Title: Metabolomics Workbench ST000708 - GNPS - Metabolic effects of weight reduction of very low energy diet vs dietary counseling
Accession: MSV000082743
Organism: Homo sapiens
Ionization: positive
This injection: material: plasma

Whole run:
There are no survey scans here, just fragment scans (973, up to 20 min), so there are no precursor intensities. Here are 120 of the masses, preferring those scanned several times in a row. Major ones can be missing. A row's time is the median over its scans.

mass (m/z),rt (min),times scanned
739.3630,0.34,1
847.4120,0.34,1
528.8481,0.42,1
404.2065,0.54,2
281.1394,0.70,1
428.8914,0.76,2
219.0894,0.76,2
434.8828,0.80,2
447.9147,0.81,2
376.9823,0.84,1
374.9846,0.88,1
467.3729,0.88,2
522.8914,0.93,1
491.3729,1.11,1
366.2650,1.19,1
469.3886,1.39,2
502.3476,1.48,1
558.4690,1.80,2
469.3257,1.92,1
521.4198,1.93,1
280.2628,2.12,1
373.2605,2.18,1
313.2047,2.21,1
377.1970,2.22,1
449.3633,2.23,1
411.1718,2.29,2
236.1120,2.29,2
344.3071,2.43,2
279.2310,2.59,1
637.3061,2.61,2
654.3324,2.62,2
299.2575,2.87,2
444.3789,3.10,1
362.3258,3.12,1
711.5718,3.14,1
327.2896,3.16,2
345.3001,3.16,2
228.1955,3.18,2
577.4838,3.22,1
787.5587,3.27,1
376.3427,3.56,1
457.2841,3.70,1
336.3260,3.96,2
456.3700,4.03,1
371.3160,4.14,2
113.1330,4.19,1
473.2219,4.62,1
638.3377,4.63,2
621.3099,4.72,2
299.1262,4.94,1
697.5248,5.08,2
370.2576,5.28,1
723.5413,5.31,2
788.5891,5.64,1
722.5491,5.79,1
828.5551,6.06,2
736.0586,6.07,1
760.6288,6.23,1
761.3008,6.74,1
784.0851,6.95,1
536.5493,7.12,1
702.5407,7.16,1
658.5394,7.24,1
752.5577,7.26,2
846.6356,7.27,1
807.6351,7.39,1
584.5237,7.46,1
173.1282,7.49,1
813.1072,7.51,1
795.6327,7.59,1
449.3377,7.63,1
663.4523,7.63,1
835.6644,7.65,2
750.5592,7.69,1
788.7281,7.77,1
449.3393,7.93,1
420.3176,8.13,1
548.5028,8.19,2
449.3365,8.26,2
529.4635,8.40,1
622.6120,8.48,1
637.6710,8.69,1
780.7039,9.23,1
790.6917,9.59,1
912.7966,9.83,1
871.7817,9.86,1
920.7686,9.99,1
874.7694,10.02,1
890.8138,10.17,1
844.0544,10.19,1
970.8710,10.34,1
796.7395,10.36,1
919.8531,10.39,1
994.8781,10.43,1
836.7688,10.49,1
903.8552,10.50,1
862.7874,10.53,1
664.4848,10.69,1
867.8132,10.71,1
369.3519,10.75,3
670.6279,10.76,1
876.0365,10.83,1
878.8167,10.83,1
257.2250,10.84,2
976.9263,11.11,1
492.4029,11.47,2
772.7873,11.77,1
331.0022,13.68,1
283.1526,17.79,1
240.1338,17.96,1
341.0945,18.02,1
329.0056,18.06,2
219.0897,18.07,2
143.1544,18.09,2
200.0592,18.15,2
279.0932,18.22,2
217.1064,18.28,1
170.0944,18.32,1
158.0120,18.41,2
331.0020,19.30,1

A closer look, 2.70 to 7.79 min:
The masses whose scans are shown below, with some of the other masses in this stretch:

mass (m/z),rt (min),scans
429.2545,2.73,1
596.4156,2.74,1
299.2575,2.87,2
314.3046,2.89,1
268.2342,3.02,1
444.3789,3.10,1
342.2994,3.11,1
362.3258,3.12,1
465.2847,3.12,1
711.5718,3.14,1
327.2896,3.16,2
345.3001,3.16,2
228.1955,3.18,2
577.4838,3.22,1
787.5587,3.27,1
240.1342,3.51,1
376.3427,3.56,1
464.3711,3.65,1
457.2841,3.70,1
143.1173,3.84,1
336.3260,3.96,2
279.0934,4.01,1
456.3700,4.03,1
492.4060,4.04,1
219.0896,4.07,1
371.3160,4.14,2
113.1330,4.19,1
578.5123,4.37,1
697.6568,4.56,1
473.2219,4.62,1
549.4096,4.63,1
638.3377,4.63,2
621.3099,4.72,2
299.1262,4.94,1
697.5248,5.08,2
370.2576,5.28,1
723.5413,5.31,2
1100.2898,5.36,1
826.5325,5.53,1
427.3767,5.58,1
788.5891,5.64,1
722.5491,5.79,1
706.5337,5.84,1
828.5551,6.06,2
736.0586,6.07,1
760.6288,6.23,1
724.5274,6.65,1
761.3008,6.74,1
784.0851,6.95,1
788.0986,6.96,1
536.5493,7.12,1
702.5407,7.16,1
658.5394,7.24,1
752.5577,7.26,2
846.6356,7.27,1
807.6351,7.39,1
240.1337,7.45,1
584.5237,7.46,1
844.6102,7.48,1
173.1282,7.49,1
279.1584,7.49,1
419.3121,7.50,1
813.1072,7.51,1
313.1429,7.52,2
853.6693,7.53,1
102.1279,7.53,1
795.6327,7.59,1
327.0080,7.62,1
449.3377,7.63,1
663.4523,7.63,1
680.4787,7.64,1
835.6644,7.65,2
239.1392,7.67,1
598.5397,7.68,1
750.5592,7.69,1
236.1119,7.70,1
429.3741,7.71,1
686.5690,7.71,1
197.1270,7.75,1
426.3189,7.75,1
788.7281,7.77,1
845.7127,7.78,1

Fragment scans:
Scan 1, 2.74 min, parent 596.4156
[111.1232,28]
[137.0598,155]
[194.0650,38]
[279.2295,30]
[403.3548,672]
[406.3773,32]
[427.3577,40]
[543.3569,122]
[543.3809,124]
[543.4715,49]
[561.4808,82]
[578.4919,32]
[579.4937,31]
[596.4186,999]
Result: Ion C33H58NO8+, likely [M+NH4]+ of C33H54O8; structure open. (p = 0.93).
Assigned peaks: m/z 137.0598 C8H9O2+ | m/z 194.0650 C6H12NO6+ | m/z 403.3548 C27H47O2+ | m/z 427.3577 C29H47O2+ | m/z 543.3809 C29H53NO8+• | m/z 596.4186 C33H58NO8+ precursor

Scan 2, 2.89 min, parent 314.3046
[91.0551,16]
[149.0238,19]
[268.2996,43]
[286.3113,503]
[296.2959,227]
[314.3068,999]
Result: Ion C19H40NO2+, likely [M+H]+ of C19H39NO2; structure open. (p = 0.82).
Assigned peaks: m/z 268.2996 C18H38N+ | m/z 286.3113 C18H40NO+ | m/z 296.2959 C19H38NO+ | m/z 314.3068 C19H40NO2+ precursor

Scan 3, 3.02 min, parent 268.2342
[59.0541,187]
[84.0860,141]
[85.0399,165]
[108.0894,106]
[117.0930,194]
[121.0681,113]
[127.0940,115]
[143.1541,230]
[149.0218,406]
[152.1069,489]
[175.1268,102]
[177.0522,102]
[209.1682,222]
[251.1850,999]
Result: By mass alone: 143.1541 C8H19N2+. No confident formula. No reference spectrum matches.

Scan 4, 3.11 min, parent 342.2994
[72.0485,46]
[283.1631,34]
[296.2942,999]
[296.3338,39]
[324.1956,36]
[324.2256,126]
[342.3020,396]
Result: Tentatively CCCCCCCCCCCCCCCN1CC(O)CC1C(=O)O or a related isomer (C20H39NO3, [M+H]+). (p = 0.52).
Assigned peaks: m/z 296.2942 C19H38NO+ | m/z 342.3020 C20H40NO3+ precursor

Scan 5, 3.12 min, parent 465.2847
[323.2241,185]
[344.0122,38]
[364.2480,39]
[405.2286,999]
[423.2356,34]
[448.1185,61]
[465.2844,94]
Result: Candidate ion formulas, none certain: C26H41O7+ 0.56. If right, neutral C26H40O7, [M+H]+. If C26H41O7+: assigned ions: 405.2286 C23H33O6+, 323.2241 C19H31O4+. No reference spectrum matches.

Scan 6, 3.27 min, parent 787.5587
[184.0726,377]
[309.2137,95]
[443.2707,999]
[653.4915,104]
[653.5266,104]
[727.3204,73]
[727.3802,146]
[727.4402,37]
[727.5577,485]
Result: Tentative composition C42H80N2O9P+.

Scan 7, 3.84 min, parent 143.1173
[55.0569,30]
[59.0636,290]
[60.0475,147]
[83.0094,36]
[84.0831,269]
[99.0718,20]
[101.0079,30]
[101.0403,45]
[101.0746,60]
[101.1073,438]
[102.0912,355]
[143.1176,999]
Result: Composition C7H15N2O+; not identified further.

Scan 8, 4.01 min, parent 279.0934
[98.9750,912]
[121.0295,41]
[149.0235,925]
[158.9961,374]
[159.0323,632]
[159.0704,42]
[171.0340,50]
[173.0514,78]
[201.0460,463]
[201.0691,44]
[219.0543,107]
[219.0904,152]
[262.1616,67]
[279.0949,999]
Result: Composition C18H16OP+; not identified further. Much of the strong signal is not assigned to this ion.

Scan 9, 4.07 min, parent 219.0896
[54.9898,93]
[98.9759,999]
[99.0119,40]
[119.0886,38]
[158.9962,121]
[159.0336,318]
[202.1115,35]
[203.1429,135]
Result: Likely metal adduct ion. (p = 0.71)

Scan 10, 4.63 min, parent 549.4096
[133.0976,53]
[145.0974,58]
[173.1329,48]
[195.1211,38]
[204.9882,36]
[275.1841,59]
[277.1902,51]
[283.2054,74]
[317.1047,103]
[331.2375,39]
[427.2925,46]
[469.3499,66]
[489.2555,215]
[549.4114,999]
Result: By mass alone: 173.1329 C13H17+. No confident formula. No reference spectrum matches.

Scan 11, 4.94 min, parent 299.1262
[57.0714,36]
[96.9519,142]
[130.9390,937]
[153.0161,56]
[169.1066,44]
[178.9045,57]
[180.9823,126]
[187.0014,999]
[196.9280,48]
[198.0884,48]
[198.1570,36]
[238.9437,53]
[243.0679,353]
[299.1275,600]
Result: Tentative composition C12H28O2PS2+. A better scan would help confirm this. (p = 0.71).
Assigned peaks: m/z 96.9519 H2O2PS+ | m/z 130.9390 H4O2PS2+ | m/z 187.0014 C4H12O2PS2+ | m/z 299.1275 C12H28O2PS2+ precursor

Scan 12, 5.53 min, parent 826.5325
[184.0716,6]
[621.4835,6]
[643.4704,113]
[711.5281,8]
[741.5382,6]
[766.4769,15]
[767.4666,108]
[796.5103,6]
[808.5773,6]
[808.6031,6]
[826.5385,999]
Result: Ion C46H78NNaO8P+, likely [M+Na]+ of C46H78NO8P; structure open. (p = 0.97). Likely class: Glycerophospholipids.
Assigned peaks: m/z 711.5281 C41H76O7P+ | m/z 766.4769 C43H70NNaO7P+ | m/z 767.4666 C43H69NaO8P+ | m/z 826.5385 C46H78NNaO8P+ precursor

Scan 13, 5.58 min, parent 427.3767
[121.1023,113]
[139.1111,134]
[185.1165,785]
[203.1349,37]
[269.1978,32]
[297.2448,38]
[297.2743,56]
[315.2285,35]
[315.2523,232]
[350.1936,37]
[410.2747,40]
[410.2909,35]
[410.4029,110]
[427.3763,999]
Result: Ion C26H51O4+, likely [M+H]+ of C26H50O4; structure open. (p = 0.95).
Assigned peaks: m/z 121.1023 C9H13+ | m/z 139.1111 C9H15O+ | m/z 185.1165 C10H17O3+ | m/z 297.2448 C18H33O3+ | m/z 315.2523 C18H35O4+ | m/z 427.3763 C26H51O4+ precursor

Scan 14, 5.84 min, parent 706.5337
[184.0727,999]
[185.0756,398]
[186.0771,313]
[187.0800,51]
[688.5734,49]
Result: phosphatidylcholine; PC 30:0; C38H76NO8P; [M+H]+.
Assigned peaks: m/z 184.0727 C5H15NO4P+

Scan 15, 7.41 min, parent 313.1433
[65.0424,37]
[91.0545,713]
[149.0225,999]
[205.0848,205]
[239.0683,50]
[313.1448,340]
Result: [M+H]+ of C19H20O4; probably Benzyl butyl phthalate, CCCCOC(=O)c1ccccc1C(=O)OCc1ccccc1 or a near isomer. (p = 0.81). Likely class: Benzene and substituted derivatives.
Assigned peaks: m/z 91.0545 C7H7+ | m/z 149.0225 C8H5O3+ | m/z 205.0848 C12H13O3+ | m/z 313.1448 C19H21O4+ precursor
Structure candidates for C19H20O4 [M+H]+, most likely first: Benzyl butyl phthalate, CCCCOC(=O)c1ccccc1C(=O)OCc1ccccc1: 0.45 | not listed: 0.55

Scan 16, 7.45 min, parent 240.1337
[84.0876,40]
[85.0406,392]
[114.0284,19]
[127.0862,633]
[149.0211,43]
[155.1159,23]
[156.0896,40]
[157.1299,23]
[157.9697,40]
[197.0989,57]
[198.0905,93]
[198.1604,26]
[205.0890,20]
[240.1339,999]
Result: By mass alone: 85.0406 C3H5N2O+. Candidate ion formulas, none certain: C11H18N3O3+ 0.16. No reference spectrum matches.

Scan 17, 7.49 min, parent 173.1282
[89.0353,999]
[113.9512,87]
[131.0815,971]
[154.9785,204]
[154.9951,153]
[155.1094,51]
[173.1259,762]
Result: Precursor loses C3H6 to 131.0815. By mass alone: 131.0815 C5H11N2O2+. Candidate ion formulas, none certain: C8H17N2O2+ 0.43. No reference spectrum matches.

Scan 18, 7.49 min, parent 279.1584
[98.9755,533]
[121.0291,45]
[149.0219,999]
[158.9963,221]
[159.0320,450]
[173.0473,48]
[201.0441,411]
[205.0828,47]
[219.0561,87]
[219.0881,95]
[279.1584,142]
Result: Probably not a sample metabolite as such: calcium adduct ion, CaC10H27N2O4+. (p = 0.73)

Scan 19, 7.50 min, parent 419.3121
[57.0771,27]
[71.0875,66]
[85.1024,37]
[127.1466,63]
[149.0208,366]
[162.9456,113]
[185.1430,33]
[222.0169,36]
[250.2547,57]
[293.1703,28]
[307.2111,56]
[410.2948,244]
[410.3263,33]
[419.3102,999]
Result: Tentative composition C24H44NaO4+.

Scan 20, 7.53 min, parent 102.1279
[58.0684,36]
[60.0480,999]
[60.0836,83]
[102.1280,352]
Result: Tentative composition C6H16N+. Much of the strong signal is not assigned to this ion.

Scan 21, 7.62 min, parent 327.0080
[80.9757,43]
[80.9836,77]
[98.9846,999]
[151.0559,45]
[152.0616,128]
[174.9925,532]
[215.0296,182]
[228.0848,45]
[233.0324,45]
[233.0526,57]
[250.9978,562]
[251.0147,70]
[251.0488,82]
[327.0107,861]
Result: Tentative composition C9H19Cl3O4P+. This spectrum alone may not be enough to confirm it.

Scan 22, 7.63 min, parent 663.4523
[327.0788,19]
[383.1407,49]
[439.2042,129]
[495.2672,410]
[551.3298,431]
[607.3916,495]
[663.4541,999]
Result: Neutral formula C42H63O4P ([M+H]+); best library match Tris(2,4-di-tert-butylphenyl)phosphate, SMILES CC(C)(C)c1ccc(OP(=O)(Oc2ccc(C(C)(C)C)cc2C(C)(C)C)Oc2ccc(C(C)(C)C)cc2C(C)(C)C)c(C(C)(C)C)c1.
Assigned peaks: m/z 383.1407 C22H24O4P+ | m/z 439.2042 C26H32O4P+ | m/z 495.2672 C30H40O4P+ | m/z 551.3298 C34H48O4P+ | m/z 607.3916 C38H56O4P+ | m/z 663.4541 C42H64O4P+ precursor

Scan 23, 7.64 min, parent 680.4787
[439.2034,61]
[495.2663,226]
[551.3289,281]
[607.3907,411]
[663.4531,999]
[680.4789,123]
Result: Comes out with scan 22, and together they fit one molecule, C42H63O4P, as [M+H]+ there and [M+NH4]+ here. [M+NH4]+ of C42H63O4P, probably Tris(2,4-di-tert-butylphenyl)phosphate, CC(C)(C)c1ccc(OP(=O)(Oc2ccc(C(C)(C)C)cc2C(C)(C)C)Oc2ccc(C(C)(C)C)cc2C(C)(C)C)c(C(C)(C)C)c1. (p = 0.73).
Assigned peaks: m/z 439.2034 C26H32O4P+ | m/z 495.2663 C30H40O4P+ | m/z 551.3289 C34H48O4P+ | m/z 607.3907 C38H56O4P+ | m/z 663.4531 C42H64O4P+ | m/z 680.4789 C42H67NO4P+ precursor
Structure candidates for C42H63O4P [M+NH4]+, most likely first: Tris(2,4-di-tert-butylphenyl)phosphate, CC(C)(C)c1ccc(OP(=O)(Oc2ccc(C(C)(C)C)cc2C(C)(C)C)Oc2ccc(C(C)(C)C)cc2C(C)(C)C)c(C(C)(C)C)c1: 0.73 | tris(3,5-ditert-butylphenyl) phosphate, CC(C)(C)c1cc(OP(=O)(Oc2cc(C(C)(C)C)cc(C(C)(C)C)c2)Oc2cc(C(C)(C)C)cc(C(C)(C)C)c2)cc(C(C)(C)C)c1: 0.04 | not listed: 0.23

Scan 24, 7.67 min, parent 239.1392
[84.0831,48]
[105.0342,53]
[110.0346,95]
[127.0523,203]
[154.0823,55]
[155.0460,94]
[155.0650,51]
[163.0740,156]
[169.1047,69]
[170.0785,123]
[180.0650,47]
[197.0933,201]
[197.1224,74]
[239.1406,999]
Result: Tentative composition C12H19N2O3+. This spectrum alone may not be enough to confirm it.

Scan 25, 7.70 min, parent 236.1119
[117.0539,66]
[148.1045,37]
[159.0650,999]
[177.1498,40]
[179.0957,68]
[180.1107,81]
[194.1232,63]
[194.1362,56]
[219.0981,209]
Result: By mass alone: 117.0539 C5H9O3+. Candidate ion formulas, none certain: C9H18NO6+ 0.37. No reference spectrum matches.

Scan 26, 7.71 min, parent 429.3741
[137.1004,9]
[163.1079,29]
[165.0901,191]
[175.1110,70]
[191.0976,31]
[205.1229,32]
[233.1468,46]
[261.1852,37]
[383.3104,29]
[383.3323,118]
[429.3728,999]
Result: Tentative composition C29H49O2+. A better scan would help confirm this. (p = 0.78).
Assigned peaks: m/z 165.0901 C10H13O2+ | m/z 175.1110 C12H15O+ | m/z 205.1229 C13H17O2+ | m/z 261.1852 C17H25O2+ | m/z 383.3323 C27H43O+ | m/z 429.3728 C29H49O2+ precursor

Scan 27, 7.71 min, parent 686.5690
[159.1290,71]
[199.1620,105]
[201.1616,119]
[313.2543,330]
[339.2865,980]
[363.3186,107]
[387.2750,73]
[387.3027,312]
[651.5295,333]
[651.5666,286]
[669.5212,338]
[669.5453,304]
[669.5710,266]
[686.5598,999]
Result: Precursor loses NH3 to 669.5453, H2O + NH3 to 651.5295. No confident formula. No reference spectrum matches.

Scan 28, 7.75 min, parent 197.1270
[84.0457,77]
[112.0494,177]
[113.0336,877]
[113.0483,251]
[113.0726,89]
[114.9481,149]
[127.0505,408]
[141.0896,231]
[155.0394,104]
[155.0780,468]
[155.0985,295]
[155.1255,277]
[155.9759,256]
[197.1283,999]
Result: Tentative composition C10H17N2O2+. This spectrum alone may not be enough to confirm it.

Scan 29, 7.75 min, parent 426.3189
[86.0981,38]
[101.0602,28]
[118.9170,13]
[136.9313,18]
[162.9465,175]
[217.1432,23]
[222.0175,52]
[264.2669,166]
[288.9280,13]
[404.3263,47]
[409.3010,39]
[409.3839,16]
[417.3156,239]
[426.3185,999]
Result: Precursor loses C6H10O5 to 264.2669. By mass alone: 101.0602 C5H9O2+. No confident formula. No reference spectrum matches.

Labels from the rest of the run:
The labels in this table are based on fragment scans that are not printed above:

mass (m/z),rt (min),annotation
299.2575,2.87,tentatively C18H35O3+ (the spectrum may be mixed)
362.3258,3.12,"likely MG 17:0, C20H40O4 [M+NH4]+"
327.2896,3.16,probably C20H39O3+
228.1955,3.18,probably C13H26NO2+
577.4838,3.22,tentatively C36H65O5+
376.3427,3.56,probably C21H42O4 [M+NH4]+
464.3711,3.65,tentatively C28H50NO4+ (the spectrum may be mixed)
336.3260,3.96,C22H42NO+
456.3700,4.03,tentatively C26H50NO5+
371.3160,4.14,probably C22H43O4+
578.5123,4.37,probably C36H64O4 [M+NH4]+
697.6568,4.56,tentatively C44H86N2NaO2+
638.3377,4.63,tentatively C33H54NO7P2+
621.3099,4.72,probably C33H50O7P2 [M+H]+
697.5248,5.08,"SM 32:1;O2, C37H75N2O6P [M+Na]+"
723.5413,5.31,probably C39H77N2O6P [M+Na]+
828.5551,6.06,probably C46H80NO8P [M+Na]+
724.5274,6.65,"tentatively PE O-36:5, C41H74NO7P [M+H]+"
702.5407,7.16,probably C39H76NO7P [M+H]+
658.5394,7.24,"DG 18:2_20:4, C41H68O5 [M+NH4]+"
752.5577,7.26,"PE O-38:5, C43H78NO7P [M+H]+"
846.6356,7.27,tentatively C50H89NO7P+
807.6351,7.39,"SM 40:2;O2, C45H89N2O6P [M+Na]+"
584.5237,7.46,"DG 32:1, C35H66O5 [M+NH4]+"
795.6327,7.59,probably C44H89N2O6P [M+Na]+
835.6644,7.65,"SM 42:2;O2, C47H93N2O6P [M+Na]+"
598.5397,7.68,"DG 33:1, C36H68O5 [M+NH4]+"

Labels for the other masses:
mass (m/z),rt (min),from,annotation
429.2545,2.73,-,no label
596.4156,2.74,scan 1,probably C33H54O8 [M+NH4]+
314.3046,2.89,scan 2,probably C19H39NO2 [M+H]+
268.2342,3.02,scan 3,no label
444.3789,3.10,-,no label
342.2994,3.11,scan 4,"tentatively CCCCCCCCCCCCCCCN1CC(O)CC1C(=O)O or an isomer, C20H39NO3 [M+H]+"
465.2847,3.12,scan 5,no label
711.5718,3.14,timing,probably [2M+Na]+ of the molecule that gives 362.3258 (likely MG 17:0)
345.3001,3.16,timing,probably [M+H]+ of the molecule that gives 362.3258 (likely MG 17:0)
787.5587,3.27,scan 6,tentatively C42H80N2O9P+
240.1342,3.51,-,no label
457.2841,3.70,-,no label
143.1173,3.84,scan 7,probably C7H15N2O+
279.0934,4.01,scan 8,probably C18H16OP+ (the spectrum may be mixed)
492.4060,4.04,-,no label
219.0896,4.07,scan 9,probably a metal adduct ion
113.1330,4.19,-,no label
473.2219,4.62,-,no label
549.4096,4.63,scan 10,no label
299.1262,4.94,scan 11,tentatively C12H28O2PS2+
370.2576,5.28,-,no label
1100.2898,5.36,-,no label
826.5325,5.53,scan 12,probably C46H78NO8P [M+Na]+
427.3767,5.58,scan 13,probably C26H50O4 [M+H]+
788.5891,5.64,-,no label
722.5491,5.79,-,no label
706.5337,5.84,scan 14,"PC 30:0, C38H76NO8P [M+H]+"
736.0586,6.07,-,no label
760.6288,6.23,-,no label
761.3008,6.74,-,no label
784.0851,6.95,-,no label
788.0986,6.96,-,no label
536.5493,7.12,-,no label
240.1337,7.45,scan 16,no label
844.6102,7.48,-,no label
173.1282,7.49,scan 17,no label
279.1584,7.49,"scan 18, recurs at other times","probably a calcium adduct ion (perhaps background, or a peak's tail)"
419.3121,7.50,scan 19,tentatively C24H44NaO4+
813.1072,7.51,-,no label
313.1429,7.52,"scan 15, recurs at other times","likely Benzyl butyl phthalate or an isomer, C19H20O4 [M+H]+, usually a lab contaminant (perhaps background, or a peak's tail)"
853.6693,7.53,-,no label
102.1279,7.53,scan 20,tentatively C6H16N+ (the spectrum may be mixed)
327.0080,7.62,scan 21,tentatively C9H19Cl3O4P+
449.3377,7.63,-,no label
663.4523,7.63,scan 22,"putatively Tris(2,4-di-tert-butylphenyl)phosphate, C42H63O4P [M+H]+, usually a lab contaminant"
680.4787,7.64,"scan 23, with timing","probably [M+NH4]+ of the molecule that gives 663.4523 (putatively Tris(2,4-di-tert-butylphenyl)phosphate), usually a lab contaminant"
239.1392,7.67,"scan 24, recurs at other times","tentatively C12H19N2O3+ (perhaps background, or a peak's tail)"
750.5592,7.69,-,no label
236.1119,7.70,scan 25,no label
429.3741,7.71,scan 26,tentatively C29H49O2+
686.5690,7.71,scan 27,no label
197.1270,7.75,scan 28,tentatively C10H17N2O2+
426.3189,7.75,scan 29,no label
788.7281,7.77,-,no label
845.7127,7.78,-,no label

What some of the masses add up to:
- At 3.12 min, 3 masses probably come from one molecule, likely MG 17:0 (C20H40O4): 362.3258 [M+NH4]+, 345.3001 [M+H]+ and 711.5718 [2M+Na]+.
- At 7.63 min, 2 masses probably come from one molecule, putatively Tris(2,4-di-tert-butylphenyl)phosphate (C42H63O4P), usually a lab contaminant: 663.4523 [M+H]+ and 680.4787 [M+NH4]+.